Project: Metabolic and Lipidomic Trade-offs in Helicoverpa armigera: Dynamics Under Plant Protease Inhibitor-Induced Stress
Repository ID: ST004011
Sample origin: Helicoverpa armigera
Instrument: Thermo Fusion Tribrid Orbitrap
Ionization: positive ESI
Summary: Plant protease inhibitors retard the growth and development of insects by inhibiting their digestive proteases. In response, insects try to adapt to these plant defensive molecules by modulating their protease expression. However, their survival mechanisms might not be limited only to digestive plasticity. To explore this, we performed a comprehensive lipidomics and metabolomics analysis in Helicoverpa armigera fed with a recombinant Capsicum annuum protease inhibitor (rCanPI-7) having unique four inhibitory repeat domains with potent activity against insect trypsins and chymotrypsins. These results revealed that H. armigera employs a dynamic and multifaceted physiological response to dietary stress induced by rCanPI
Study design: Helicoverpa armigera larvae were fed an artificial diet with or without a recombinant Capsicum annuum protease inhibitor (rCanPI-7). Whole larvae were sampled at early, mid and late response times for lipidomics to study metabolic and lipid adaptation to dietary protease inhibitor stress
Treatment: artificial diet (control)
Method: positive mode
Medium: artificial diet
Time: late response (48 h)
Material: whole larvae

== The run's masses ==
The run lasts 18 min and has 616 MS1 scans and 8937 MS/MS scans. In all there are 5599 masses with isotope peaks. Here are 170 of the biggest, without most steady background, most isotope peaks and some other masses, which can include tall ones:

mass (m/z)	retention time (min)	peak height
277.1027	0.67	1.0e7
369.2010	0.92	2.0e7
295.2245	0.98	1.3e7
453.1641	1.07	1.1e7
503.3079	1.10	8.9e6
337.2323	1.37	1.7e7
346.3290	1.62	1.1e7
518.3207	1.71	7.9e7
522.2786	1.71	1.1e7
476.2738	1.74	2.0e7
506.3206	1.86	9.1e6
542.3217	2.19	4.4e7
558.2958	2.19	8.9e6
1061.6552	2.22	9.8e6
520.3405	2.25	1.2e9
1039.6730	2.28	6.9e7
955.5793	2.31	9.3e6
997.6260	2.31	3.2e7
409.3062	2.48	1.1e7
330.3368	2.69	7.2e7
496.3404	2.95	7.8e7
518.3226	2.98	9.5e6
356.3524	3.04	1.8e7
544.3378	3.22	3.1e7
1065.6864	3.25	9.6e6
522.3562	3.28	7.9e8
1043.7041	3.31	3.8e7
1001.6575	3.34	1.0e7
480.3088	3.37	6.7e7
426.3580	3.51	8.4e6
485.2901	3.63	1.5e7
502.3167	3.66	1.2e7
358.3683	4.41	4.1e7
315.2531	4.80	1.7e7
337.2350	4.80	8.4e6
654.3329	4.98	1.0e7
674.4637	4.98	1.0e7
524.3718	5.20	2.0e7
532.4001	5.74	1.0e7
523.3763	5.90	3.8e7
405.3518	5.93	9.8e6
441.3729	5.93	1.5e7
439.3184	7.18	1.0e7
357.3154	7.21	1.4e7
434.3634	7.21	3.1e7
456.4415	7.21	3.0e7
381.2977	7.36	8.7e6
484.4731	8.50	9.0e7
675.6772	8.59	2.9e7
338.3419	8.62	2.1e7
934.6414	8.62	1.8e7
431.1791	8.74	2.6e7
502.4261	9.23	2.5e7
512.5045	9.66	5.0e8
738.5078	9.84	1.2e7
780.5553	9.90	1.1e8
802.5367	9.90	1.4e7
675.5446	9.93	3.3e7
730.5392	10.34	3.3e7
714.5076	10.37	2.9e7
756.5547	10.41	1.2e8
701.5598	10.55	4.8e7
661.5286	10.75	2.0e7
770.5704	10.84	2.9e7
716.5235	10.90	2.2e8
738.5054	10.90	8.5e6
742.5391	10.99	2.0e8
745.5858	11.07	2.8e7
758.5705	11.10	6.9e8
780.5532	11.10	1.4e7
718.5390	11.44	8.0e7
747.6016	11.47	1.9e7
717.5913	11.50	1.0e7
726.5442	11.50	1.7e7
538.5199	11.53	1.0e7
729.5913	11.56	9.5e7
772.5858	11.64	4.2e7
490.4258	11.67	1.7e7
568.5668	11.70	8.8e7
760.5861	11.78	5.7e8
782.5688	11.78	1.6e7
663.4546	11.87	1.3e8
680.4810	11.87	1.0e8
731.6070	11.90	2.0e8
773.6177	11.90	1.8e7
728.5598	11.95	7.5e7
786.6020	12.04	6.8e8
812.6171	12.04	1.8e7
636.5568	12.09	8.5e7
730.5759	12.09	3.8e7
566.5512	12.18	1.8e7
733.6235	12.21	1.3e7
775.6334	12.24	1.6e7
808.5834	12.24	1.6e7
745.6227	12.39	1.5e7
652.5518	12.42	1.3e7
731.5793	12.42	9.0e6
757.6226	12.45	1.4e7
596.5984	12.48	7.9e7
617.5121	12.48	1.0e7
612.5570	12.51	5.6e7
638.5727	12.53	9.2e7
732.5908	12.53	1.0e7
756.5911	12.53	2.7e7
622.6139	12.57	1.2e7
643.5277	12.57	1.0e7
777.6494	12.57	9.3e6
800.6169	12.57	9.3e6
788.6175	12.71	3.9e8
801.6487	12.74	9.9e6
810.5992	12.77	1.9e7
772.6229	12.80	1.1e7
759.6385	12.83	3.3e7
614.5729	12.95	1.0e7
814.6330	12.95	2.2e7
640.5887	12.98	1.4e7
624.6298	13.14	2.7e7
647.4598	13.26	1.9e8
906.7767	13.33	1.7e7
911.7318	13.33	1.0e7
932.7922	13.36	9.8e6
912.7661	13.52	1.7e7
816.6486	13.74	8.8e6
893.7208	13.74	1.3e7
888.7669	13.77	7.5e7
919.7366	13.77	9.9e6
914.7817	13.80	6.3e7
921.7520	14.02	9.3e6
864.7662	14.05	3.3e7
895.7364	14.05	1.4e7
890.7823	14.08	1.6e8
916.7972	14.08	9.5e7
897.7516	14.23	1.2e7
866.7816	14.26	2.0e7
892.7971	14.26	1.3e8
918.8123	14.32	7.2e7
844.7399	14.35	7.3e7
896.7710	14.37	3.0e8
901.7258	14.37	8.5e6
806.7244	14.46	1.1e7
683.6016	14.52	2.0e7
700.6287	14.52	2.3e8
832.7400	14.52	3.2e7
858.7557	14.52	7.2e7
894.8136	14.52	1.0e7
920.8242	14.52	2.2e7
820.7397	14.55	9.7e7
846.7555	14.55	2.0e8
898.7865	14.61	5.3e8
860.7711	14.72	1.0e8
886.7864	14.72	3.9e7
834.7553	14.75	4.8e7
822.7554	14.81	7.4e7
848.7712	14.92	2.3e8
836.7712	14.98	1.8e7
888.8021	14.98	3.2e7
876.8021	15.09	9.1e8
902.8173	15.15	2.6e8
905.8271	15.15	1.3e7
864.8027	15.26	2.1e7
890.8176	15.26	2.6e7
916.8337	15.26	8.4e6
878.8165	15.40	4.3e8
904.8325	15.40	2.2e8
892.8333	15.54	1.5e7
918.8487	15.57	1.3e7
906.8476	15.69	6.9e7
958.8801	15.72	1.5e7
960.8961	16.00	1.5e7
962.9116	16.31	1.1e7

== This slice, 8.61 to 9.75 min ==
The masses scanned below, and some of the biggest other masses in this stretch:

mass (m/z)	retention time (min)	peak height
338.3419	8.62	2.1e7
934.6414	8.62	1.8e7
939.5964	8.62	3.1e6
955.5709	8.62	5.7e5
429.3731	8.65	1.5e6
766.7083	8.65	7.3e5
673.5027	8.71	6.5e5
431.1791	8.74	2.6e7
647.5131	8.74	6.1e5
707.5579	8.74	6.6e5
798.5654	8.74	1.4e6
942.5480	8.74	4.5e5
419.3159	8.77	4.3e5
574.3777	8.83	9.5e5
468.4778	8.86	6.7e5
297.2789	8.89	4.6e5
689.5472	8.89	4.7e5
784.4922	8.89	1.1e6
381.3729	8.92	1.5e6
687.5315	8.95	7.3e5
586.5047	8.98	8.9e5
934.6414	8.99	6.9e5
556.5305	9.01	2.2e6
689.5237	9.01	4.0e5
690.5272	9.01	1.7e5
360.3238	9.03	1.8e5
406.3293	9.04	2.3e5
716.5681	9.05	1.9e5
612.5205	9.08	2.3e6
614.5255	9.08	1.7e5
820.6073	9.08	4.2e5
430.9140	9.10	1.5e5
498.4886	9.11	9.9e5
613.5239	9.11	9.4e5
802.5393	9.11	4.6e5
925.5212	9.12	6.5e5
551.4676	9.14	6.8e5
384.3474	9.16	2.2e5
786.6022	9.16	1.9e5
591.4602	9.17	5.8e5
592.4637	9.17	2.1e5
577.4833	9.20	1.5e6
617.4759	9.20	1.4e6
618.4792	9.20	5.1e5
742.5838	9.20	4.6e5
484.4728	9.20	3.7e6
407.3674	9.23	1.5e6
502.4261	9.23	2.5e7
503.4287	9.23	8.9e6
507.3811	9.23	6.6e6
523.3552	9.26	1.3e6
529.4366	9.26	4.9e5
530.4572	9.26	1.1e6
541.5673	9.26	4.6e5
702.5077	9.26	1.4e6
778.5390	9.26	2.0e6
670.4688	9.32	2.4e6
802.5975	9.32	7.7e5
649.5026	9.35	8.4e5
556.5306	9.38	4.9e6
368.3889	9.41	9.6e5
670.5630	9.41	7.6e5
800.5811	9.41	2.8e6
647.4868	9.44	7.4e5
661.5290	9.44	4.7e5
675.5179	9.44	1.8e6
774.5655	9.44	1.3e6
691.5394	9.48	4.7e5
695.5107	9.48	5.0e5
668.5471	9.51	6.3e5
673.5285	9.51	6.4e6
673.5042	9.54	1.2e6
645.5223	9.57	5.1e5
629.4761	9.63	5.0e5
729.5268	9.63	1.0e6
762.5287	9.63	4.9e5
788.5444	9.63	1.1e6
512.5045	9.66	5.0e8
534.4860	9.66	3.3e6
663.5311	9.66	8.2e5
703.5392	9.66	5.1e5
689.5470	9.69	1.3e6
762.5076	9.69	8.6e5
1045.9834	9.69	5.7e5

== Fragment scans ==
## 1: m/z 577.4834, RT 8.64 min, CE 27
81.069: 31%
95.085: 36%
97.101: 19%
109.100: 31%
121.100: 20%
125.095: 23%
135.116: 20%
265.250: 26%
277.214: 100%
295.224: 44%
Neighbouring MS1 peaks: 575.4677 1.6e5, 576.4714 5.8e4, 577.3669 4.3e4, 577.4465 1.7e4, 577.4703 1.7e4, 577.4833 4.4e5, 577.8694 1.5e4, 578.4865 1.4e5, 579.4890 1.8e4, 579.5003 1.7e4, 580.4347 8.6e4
Ion formula probably C36H65O5+.
Peak assignments: 295.224 C18H31O3+ | 277.214 C18H29O2+ | 265.250 C18H33O+ | 135.116 C10H15+ | 125.095 C8H13O+ | 121.100 C9H13+ | 109.100 C8H13+ | 97.101 C7H13+ | 95.085 C7H11+ | 81.069 C6H9+

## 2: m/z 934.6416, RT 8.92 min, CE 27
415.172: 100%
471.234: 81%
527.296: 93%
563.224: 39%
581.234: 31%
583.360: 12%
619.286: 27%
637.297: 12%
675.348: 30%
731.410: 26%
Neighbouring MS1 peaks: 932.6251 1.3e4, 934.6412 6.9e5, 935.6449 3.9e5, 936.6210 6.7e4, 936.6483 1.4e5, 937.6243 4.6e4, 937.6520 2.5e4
[M+NH4]+ of C56H84O10; best candidate, uncertain: CC(C)(C)c1cc(CCC(=O)OCC(CO)(COC(=O)CCc2cc(C(C)(C)C)c(O)c(C(C)(C)C)c2)COC(=O)CCc2cc(C(C)(C)C)c(O)c(C(C)(C)C)c2)cc(C(C)(C)C)c1O.
Peak assignments: 637.297 C36H45O10+ | 583.360 C35H51O7+ | 581.234 C32H37O10+ | 527.296 C31H43O7+ | 471.234 C27H35O7+ | 415.172 C23H27O7+
Candidates for C56H84O10 [M+NH4]+, with the chance of each: CC(C)(C)c1cc(CCC(=O)OCC(CO)(COC(=O)CCc2cc(C(C)(C)C)c(O)c(C(C)(C)C)c2)COC(=O)CCc2cc(C(C)(C)C)c(O)c(C(C)(C)C)c2)cc(C(C)(C)C)c1O (70%) | something else (30%)

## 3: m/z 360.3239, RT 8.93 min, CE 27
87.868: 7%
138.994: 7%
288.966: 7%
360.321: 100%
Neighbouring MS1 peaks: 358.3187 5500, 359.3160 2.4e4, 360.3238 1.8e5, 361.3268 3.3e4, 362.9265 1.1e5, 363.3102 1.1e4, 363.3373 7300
The ion is C22H43NNaO+. This ion alone may not settle the call.

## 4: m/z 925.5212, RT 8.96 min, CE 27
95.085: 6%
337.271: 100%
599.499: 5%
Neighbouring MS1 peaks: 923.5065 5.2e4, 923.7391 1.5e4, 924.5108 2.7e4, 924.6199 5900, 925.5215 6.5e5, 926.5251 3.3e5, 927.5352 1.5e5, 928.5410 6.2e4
Likely DLCL 36:4, CCCCCC=CC=CCCCCCCCCC(=O)OCC(O)COP(=O)(O)OCC(O)COP(=O)(O)OCC(O)COC(=O)CCCCCCCCC=CC=CCCCCC or a close isomer (C45H82O15P2, [M+H]+). Likely class: Glycerophospholipids.
Peak assignments: 599.499 C39H67O4+ | 337.271 C21H37O3+ | 95.085 C7H11+
Candidates for C45H82O15P2 [M+H]+, with the chance of each: DLCL 36:4, CCCCCC=CC=CCCCCCCCCC(=O)OCC(O)COP(=O)(O)OCC(O)COP(=O)(O)OCC(O)COC(=O)CCCCCCCCC=CC=CCCCCC (40%) | something else (60%)

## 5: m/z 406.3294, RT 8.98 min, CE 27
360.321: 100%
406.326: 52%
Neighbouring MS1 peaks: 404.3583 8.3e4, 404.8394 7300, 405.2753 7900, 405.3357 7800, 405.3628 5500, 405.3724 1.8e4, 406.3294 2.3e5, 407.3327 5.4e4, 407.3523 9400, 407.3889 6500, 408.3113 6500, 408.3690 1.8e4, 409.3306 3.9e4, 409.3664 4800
Ion formula probably C23H45NNaO3+.
Peak assignments: 406.326 precursor | 360.321 C22H43NNaO+ loss of CH2O2
Candidates for C23H45NO3 [M+Na]+, with the chance of each: Serinolamide A, CCCCCCCCCCCCCC=CCCC(=O)N(C)C(CO)COC (27%) | 11-(dodecanoylamino)undecanoic acid, CCCCCCCCCCCC(=O)NCCCCCCCCCCC(=O)O (4%) | something else (69%)

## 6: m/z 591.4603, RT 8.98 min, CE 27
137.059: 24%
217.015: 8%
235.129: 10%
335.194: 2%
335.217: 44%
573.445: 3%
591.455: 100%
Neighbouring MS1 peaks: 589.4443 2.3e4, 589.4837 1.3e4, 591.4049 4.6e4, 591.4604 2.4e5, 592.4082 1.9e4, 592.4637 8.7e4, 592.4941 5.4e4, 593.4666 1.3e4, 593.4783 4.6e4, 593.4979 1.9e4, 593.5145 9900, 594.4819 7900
C34H64NaO6+; most likely C34H64O6 as [M+Na]+. No structure assigned. Likely class: Fatty Acyls. This ion alone may not settle the call.
Peak assignments: 591.455 precursor | 573.445 C34H62NaO5+ loss of H2O | 335.217 C18H32NaO4+ | 235.129 C12H20NaO3+ | 137.059 C8H9O2+

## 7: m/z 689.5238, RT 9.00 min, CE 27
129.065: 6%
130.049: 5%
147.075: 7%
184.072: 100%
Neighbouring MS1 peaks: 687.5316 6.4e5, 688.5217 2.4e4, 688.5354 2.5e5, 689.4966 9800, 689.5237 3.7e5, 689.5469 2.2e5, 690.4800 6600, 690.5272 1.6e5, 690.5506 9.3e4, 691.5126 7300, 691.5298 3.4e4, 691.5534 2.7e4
C37H74N2O7P+; most likely C37H70NO7P as [M+NH4]+. No structure assigned.
Peak assignments: 184.072 C5H15NO4P+ | 147.075 C5H11N2O3+ | 130.049 C5H8NO3+ | 129.065 C5H9N2O2+

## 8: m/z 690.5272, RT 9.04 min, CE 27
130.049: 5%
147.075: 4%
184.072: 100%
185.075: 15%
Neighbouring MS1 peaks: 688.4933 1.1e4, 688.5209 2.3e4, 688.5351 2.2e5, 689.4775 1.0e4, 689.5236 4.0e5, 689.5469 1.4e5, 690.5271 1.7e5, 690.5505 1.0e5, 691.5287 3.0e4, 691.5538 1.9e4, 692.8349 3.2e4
Ion formula probably C37H74N2O7P+.

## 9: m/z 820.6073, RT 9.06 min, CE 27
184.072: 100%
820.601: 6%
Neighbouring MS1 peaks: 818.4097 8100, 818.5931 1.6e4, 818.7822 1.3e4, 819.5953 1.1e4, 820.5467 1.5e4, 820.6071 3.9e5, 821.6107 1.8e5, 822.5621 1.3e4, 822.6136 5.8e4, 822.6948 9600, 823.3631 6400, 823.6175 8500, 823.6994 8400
Ion formula probably C44H87NO10P+. This ion alone may not settle the call.
Peak assignments: 820.601 precursor | 184.072 C5H15NO4P+

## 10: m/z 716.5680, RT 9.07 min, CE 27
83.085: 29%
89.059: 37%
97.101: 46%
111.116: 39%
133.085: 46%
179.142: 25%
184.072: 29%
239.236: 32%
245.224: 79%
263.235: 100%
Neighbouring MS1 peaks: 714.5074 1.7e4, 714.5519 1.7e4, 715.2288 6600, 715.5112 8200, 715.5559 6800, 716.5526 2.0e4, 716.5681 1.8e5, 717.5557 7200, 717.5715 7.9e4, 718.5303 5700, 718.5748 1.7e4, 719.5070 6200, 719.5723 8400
C40H78NO9+; most likely C40H74O9 as [M+NH4]+. No structure assigned.
Peak assignments: 263.235 C18H31O+ | 245.224 C18H29+ | 239.236 C16H31O+ | 179.142 C12H19O+ | 111.116 C8H15+ | 97.101 C7H13+ | 83.085 C6H11+

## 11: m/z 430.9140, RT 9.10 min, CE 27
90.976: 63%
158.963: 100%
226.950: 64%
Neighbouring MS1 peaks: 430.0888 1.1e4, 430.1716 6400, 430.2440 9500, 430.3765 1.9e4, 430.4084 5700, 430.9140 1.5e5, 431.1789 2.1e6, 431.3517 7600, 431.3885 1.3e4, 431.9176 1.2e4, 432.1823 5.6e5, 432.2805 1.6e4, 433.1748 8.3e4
Reads as salt cluster ion. The spectrum may be mixed.

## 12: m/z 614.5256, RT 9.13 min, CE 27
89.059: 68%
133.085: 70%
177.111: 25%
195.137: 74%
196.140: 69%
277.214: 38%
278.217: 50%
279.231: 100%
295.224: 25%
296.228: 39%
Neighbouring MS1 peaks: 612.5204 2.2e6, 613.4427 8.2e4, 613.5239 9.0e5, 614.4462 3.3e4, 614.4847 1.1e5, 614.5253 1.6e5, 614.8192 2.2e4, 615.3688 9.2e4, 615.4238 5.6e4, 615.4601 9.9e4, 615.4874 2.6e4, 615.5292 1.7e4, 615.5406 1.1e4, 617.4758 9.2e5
Fragments with one fitting formula: 133.085 C6H13O3+, 89.059 C4H9O2+. The spectrum may be mixed.

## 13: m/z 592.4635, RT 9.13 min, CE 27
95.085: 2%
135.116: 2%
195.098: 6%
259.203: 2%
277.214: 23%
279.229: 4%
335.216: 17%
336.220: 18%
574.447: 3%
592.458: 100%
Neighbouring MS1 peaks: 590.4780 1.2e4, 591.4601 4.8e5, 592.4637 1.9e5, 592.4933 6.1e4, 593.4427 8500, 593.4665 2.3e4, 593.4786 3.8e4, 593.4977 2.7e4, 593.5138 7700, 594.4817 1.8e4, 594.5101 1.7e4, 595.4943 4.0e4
Fragments with one fitting formula: 135.116 C10H15+, 95.085 C7H11+.

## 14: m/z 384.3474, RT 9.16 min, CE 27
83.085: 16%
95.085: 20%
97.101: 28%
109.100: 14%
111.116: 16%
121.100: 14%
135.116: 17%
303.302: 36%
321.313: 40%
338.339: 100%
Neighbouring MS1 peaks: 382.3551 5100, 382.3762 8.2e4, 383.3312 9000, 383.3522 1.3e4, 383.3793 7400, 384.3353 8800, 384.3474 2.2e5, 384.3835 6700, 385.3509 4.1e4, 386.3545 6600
C23H46NO3+; most likely C23H45NO3 as [M+H]+. No structure assigned.
Peak assignments: 338.339 C22H44NO+ loss of CH2O2 | 321.313 C22H41O+ loss of CH5NO2 | 303.302 C22H39+ | 135.116 C10H15+ | 121.100 C9H13+ | 111.116 C8H15+ | 109.100 C8H13+ | 97.101 C7H13+ | 95.085 C7H11+ | 83.085 C6H11+
Candidates for C23H45NO3 [M+H]+, with the chance of each: 23-amino-23-oxotricosanoic acid, NC(=O)CCCCCCCCCCCCCCCCCCCCCC(=O)O (14%) | something else (86%)

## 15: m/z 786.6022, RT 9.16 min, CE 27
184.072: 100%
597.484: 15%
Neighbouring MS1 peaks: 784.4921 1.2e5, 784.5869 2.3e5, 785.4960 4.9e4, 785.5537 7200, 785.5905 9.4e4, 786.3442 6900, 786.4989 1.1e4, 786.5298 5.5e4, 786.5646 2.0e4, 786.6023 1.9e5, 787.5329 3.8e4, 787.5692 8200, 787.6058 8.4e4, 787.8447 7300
[M+H]+ of PC 36:2, C44H84NO8P (rule-based lipid annotation).
Peak assignments: 184.072 C5H15NO4P+

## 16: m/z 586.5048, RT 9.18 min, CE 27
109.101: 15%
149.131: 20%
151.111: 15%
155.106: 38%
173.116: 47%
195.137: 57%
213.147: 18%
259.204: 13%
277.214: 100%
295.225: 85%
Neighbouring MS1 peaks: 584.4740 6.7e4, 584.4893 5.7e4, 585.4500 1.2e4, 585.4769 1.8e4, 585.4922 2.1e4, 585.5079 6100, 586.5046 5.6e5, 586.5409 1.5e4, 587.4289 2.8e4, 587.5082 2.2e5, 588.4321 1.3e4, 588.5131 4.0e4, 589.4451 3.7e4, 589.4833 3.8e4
C34H68NO6+; most likely C34H64O6 as [M+NH4]+. No structure assigned. Likely class: Fatty Acyls.
Peak assignments: 295.225 C18H31O3+ | 277.214 C18H29O2+ | 259.204 C18H27O+ | 213.147 C12H21O3+ | 195.137 C12H19O2+ | 173.116 C9H17O3+ | 155.106 C9H15O2+ | 151.111 C10H15O+ | 149.131 C11H17+ | 109.101 C8H13+

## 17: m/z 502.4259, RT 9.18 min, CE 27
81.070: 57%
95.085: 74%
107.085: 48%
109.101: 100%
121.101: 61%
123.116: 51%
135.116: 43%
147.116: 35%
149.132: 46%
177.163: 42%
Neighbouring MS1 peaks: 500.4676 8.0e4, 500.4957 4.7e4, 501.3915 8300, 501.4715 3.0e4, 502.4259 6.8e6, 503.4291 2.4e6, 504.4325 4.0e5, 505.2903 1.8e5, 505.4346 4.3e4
The ion is C32H56NO3+.
Peak assignments: 177.163 C13H21+ | 149.132 C11H17+ | 147.116 C11H15+ | 135.116 C10H15+ | 123.116 C9H15+ | 121.101 C9H13+ | 109.101 C8H13+ | 107.085 C8H11+ | 95.085 C7H11+ | 81.070 C6H9+

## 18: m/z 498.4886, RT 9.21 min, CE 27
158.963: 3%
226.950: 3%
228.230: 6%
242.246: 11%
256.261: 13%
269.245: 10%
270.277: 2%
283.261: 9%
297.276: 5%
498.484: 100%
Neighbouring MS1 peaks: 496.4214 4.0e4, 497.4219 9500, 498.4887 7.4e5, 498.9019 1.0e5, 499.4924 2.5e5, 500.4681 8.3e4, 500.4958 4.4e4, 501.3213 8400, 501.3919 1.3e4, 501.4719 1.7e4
Ion formula probably C31H64NO3+.
Peak assignments: 498.484 precursor | 297.276 C19H37O2+ | 283.261 C18H35O2+ | 270.277 C17H36NO+ | 269.245 C17H33O2+ | 256.261 C16H34NO+ | 242.246 C15H32NO+ | 228.230 C14H30NO+

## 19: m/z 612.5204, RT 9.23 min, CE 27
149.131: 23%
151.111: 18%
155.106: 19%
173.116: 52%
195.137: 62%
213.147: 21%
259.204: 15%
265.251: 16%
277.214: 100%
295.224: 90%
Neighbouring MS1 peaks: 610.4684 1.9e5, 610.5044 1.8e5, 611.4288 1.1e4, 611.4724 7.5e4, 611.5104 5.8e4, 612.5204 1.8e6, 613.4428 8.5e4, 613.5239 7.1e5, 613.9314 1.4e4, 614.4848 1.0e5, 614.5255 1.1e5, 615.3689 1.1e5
C36H70NO6+; most likely C36H66O6 as [M+NH4]+. No structure assigned. Likely class: Fatty Acyls.
Peak assignments: 295.224 C18H31O3+ | 277.214 C18H29O2+ | 265.251 C18H33O+ | 259.204 C18H27O+ | 213.147 C12H21O3+ | 195.137 C12H19O2+ | 173.116 C9H17O3+ | 155.106 C9H15O2+ | 151.111 C10H15O+ | 149.131 C11H17+

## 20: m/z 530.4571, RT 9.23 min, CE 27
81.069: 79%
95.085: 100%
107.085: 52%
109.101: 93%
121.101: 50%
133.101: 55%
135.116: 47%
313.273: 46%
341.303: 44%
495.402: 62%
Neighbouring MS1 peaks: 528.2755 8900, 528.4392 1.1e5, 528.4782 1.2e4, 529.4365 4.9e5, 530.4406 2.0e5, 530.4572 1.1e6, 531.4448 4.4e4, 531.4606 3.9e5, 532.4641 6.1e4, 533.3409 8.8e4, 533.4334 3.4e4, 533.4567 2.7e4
Ion formula probably C34H60NO3+.
Peak assignments: 341.303 C21H41O3+ | 313.273 C19H37O3+ | 135.116 C10H15+ | 133.101 C10H13+ | 121.101 C9H13+ | 109.101 C8H13+ | 107.085 C8H11+ | 95.085 C7H11+ | 81.069 C6H9+

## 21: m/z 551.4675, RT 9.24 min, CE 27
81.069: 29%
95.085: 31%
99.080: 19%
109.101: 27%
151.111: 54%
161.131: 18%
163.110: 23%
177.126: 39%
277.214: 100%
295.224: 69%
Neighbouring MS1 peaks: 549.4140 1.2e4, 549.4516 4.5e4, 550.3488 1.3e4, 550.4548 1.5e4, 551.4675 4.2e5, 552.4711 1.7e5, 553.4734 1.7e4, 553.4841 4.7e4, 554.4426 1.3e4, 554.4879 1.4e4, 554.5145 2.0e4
Ion formula probably C34H63O5+.
Peak assignments: 295.224 C18H31O3+ | 277.214 C18H29O2+ | 177.126 C12H17O+ | 163.110 C11H15O+ | 161.131 C12H17+ | 151.111 C10H15O+ | 109.101 C8H13+ | 99.080 C6H11O+ | 95.085 C7H11+ | 81.069 C6H9+

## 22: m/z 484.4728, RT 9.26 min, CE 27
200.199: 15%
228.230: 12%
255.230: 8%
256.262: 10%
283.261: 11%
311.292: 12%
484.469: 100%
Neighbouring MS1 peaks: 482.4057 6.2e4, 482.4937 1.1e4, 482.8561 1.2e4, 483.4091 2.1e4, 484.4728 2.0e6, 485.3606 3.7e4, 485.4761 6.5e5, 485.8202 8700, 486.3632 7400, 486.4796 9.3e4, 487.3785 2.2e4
Best formula C30H61NO3 as [M+H]+; not identified further.
Peak assignments: 484.469 precursor | 311.292 C20H39O2+ | 283.261 C18H35O2+ | 256.262 C16H34NO+ | 255.230 C16H31O2+ | 228.230 C14H30NO+ | 200.199 C12H26NO+

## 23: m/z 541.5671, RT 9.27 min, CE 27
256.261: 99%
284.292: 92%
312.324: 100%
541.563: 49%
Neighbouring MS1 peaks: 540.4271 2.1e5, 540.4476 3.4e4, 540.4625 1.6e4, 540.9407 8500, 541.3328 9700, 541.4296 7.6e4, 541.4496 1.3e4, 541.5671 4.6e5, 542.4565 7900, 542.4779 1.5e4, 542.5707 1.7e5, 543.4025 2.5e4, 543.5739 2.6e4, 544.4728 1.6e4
Tentative formulas, best first: C34H73N2O2+ 0.83. The first would be C34H72N2O2 as [M+H]+. If C34H73N2O2+: assigned product ions: 312.324 C20H42NO+, 284.292 C18H38NO+, 256.261 C16H34NO+.

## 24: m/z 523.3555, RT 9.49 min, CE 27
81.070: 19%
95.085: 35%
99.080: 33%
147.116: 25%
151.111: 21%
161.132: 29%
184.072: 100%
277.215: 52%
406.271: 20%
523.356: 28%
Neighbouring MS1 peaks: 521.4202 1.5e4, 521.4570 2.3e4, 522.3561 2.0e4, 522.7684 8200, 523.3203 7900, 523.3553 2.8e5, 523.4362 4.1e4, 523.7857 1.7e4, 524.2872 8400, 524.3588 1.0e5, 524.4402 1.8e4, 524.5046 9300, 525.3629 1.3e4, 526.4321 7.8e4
This mass peaks at the same time as that of scan 17, and the two masses fit one molecule, C32H52O3, as [M+NH4]+ there and [M+K]+ here. Going by this scan only: Fragments with one fitting formula: 161.132 C12H17+, 151.111 C10H15O+, 147.116 C11H15+, 99.080 C6H11O+, 95.085 C7H11+, 81.070 C6H9+.

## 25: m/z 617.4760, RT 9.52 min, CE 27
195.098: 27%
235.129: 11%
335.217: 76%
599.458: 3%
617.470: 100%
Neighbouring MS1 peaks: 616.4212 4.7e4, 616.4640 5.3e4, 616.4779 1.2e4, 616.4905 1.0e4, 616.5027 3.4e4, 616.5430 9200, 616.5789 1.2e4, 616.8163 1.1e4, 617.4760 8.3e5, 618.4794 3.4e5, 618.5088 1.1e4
C36H66NaO6+; most likely C36H66O6 as [M+Na]+. No structure assigned. Likely class: Fatty Acyls.
Peak assignments: 617.470 precursor | 335.217 C18H32NaO4+ | 235.129 C12H20NaO3+ | 195.098 C9H16NaO3+

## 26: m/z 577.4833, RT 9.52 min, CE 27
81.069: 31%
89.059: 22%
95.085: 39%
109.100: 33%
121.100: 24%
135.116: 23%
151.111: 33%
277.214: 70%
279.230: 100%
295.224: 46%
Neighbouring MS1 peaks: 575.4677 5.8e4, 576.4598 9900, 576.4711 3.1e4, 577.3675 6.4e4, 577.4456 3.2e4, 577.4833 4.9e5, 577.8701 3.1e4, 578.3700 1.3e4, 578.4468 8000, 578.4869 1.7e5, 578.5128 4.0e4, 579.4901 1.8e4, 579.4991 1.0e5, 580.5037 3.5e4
Ion formula probably C36H65O5+.
Peak assignments: 295.224 C18H31O3+ | 279.230 C18H31O2+ | 277.214 C18H29O2+ | 151.111 C10H15O+ | 135.116 C10H15+ | 121.100 C9H13+ | 109.100 C8H13+ | 95.085 C7H11+ | 81.069 C6H9+

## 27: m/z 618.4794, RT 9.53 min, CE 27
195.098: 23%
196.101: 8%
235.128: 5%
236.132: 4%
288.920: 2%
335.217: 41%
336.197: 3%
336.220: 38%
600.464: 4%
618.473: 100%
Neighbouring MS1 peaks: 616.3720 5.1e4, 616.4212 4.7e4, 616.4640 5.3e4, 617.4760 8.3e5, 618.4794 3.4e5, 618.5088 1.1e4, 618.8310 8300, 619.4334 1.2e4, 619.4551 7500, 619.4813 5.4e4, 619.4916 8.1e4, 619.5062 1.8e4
C36H66NaO6+; most likely C36H66O6 as [M+Na]+. No structure assigned. Likely class: Fatty Acyls. What was isolated is the M+1 isotope of that ion.

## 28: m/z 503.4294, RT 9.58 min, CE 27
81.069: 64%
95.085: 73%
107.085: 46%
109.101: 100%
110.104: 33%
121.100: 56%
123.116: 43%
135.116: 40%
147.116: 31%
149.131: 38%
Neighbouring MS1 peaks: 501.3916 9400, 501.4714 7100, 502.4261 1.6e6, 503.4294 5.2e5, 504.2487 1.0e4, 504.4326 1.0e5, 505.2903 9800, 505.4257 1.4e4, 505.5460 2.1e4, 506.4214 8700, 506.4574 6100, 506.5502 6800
C32H56NO3+; most likely C32H52O3 as [M+NH4]+. No structure assigned. What was isolated is the M+1 isotope of that ion.

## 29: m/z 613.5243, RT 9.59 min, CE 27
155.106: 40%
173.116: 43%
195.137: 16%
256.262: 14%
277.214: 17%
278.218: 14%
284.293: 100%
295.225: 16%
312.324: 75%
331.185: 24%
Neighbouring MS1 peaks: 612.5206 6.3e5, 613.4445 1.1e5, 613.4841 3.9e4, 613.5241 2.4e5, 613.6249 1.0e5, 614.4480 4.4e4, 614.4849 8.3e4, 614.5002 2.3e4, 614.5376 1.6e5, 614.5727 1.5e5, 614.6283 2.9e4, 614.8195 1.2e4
Ion formula probably C36H70NO6+. What was isolated is the M+1 isotope of that ion. The spectrum may be mixed.

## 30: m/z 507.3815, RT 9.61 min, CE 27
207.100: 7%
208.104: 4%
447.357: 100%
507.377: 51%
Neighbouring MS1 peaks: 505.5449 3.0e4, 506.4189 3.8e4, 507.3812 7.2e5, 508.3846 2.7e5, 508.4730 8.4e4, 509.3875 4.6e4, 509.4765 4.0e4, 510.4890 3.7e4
This mass peaks at the same time as that of scan 17, and together they fit one molecule, C32H52O3, as [M+NH4]+ there and [M+Na]+ here. The ion is then C32H52NaO3+.
Peak assignments: 507.377 precursor | 447.357 C30H48NaO+ loss of C2H4O2 | 207.100 C12H15O3+

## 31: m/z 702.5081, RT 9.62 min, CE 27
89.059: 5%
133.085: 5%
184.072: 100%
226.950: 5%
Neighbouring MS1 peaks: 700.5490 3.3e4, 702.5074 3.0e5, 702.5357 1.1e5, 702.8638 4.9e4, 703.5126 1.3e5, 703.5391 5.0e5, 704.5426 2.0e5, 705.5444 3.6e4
Fragments are those of a phosphatidylcholine. Mass fits PC 30:2, C38H72NO8P, as [M+H]+.
Peak assignments: 184.072 C5H15NO4P+

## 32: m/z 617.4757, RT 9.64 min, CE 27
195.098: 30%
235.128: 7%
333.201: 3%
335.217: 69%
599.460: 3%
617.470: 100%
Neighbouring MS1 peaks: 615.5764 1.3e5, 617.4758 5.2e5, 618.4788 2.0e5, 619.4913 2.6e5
C36H66NaO6+; most likely C36H66O6 as [M+Na]+. No structure assigned. Likely class: Fatty Acyls.
Peak assignments: 617.470 precursor | 599.460 C36H64NaO5+ loss of H2O | 335.217 C18H32NaO4+ | 333.201 C18H30NaO4+ | 235.128 C12H20NaO3+ | 195.098 C9H16NaO3+

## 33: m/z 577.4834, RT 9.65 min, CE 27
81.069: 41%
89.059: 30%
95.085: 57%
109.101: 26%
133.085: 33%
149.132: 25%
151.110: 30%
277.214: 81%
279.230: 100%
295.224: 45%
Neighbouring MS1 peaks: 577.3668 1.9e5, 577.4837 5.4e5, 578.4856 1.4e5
Ion formula probably C36H65O5+.
Peak assignments: 295.224 C18H31O3+ | 279.230 C18H31O2+ | 277.214 C18H29O2+ | 151.110 C10H15O+ | 149.132 C11H17+ | 109.101 C8H13+ | 95.085 C7H11+ | 81.069 C6H9+

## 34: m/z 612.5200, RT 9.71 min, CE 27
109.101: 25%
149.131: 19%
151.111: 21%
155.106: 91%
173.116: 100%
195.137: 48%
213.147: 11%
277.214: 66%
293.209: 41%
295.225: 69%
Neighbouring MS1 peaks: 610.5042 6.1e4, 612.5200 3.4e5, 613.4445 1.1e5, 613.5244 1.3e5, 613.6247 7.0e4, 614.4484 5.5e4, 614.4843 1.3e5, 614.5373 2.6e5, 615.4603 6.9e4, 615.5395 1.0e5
C36H70NO6+; most likely C36H66O6 as [M+NH4]+. No structure assigned.
Peak assignments: 295.225 C18H31O3+ | 293.209 C18H29O3+ | 277.214 C18H29O2+ | 213.147 C12H21O3+ | 195.137 C12H19O2+ | 173.116 C9H17O3+ | 155.106 C9H15O2+ | 151.111 C10H15O+ | 149.131 C11H17+ | 109.101 C8H13+

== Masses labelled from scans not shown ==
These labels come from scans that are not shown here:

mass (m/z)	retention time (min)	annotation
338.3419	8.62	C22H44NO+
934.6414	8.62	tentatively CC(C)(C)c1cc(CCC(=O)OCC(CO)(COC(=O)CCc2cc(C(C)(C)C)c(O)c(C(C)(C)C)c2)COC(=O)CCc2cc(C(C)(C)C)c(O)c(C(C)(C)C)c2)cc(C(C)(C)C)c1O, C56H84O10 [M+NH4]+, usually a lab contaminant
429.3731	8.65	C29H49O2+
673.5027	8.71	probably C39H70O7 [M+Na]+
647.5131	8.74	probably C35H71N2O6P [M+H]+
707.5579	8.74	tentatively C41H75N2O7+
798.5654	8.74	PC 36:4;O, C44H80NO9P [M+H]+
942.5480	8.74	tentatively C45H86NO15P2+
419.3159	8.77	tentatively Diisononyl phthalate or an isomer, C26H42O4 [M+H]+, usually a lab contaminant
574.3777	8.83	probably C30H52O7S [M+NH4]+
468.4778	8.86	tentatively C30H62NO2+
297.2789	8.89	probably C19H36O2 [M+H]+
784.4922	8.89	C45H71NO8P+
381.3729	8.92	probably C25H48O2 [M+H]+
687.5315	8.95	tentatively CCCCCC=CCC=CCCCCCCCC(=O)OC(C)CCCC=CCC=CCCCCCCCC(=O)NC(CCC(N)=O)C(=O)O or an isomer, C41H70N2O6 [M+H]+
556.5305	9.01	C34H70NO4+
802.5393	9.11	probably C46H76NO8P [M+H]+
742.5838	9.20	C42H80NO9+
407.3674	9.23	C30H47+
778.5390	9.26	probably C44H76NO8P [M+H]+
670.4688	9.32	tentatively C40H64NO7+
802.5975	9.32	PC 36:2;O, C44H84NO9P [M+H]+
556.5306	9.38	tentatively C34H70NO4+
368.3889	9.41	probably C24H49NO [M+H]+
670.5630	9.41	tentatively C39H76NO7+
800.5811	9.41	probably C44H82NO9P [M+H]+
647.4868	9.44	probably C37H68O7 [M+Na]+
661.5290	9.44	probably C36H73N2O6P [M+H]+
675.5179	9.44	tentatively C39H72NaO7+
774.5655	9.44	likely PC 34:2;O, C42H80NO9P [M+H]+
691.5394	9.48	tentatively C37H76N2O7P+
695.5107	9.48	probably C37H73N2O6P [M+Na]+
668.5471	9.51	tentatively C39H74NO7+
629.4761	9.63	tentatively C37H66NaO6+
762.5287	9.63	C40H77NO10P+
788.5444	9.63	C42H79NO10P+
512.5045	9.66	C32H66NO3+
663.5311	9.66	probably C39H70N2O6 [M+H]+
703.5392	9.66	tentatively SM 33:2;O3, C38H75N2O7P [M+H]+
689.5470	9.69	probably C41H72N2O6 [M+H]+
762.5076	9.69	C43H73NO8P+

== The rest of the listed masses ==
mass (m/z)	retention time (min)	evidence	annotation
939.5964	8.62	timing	probably [M+Na]+ of the molecule that gives 934.6414 (C56H84O10), usually a lab contaminant
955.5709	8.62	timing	probably [M+K]+ of the molecule that gives 934.6414 (C56H84O10), usually a lab contaminant
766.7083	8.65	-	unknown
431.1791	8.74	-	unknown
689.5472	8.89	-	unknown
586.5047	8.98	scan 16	probably C34H64O6 [M+NH4]+
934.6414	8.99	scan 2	tentatively CC(C)(C)c1cc(CCC(=O)OCC(CO)(COC(=O)CCc2cc(C(C)(C)C)c(O)c(C(C)(C)C)c2)COC(=O)CCc2cc(C(C)(C)C)c(O)c(C(C)(C)C)c2)cc(C(C)(C)C)c1O, C56H84O10 [M+NH4]+, usually a lab contaminant
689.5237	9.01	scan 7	probably C37H70NO7P [M+NH4]+
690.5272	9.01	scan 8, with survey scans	probably an isotope peak of 687.5315
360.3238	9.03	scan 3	probably C22H43NNaO+
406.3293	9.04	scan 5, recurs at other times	tentatively C23H45NNaO3+ (perhaps background, or a peak's tail)
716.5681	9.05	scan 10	probably C40H74O9 [M+NH4]+
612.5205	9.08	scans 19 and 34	probably C36H66O6 [M+NH4]+
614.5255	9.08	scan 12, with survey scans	probably an isotope peak of 612.5205
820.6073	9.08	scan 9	tentatively C44H87NO10P+
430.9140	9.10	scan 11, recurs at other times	probably a salt cluster ion (perhaps background, or a peak's tail)
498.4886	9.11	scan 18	tentatively C31H64NO3+
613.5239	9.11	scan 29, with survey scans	probably an isotope peak of 612.5205
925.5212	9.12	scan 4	likely DLCL 36:4 or an isomer, C45H82O15P2 [M+H]+
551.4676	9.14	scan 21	tentatively C34H63O5+
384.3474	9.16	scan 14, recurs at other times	probably C23H45NO3 [M+H]+ (perhaps background, or a peak's tail)
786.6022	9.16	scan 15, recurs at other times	PC 36:2, C44H84NO8P [M+H]+ (perhaps background, or a peak's tail)
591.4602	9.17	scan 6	probably C34H64O6 [M+Na]+
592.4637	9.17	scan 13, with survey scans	probably an isotope peak of 591.4602
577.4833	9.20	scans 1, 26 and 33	tentatively C36H65O5+
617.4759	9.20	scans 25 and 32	probably C36H66O6 [M+Na]+
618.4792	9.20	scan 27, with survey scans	probably an isotope peak of 617.4759
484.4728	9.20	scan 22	probably C30H61NO3 [M+H]+
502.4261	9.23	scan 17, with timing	probably [M+NH4]+ of the molecule that gives 507.3811 (C32H52O3)
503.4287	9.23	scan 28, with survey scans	probably an isotope peak of 502.4261
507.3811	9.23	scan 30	probably C32H52O3 [M+Na]+
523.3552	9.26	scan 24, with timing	probably [M+K]+ of the molecule that gives 507.3811 (C32H52O3)
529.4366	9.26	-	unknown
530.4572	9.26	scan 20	tentatively C34H60NO3+
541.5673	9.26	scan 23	unknown
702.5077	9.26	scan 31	PC 30:2, C38H72NO8P [M+H]+
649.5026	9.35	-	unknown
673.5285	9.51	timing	probably [M+H]+ of the molecule that gives 695.5107 (C37H73N2O6P)
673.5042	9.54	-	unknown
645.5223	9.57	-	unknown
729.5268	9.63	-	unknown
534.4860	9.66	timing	probably [M+Na]+ of the molecule that gives 512.5045 (C32H65NO3)
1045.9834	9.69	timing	probably [2M+Na]+ of the molecule that gives 512.5045 (C32H65NO3)

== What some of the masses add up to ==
- At 8.62 min, 3 masses probably come from one molecule, tentatively CC(C)(C)c1cc(CCC(=O)OCC(CO)(COC(=O)CCc2cc(C(C)(C)C)c(O)c(C(C)(C)C)c2)COC(=O)CCc2cc(C(C)(C)C)c(O)c(C(C)(C)C)c2)cc(C(C)(C)C)c1O (C56H84O10), usually a lab contaminant: 934.6414 [M+NH4]+, 939.5964 [M+Na]+ and 955.5709 [M+K]+.
- At 9.23 min, 3 masses probably come from one molecule, C32H52O3: 507.3811 [M+Na]+, 502.4261 [M+NH4]+ and 523.3552 [M+K]+.
- At 9.48 min, 2 masses probably come from one molecule, C37H73N2O6P: 695.5107 [M+Na]+ and 673.5285 [M+H]+.
- At 9.66 min, 3 masses probably come from one molecule, C32H65NO3: 512.5045 [M+H]+, 534.4860 [M+Na]+ and 1045.9834 [2M+Na]+.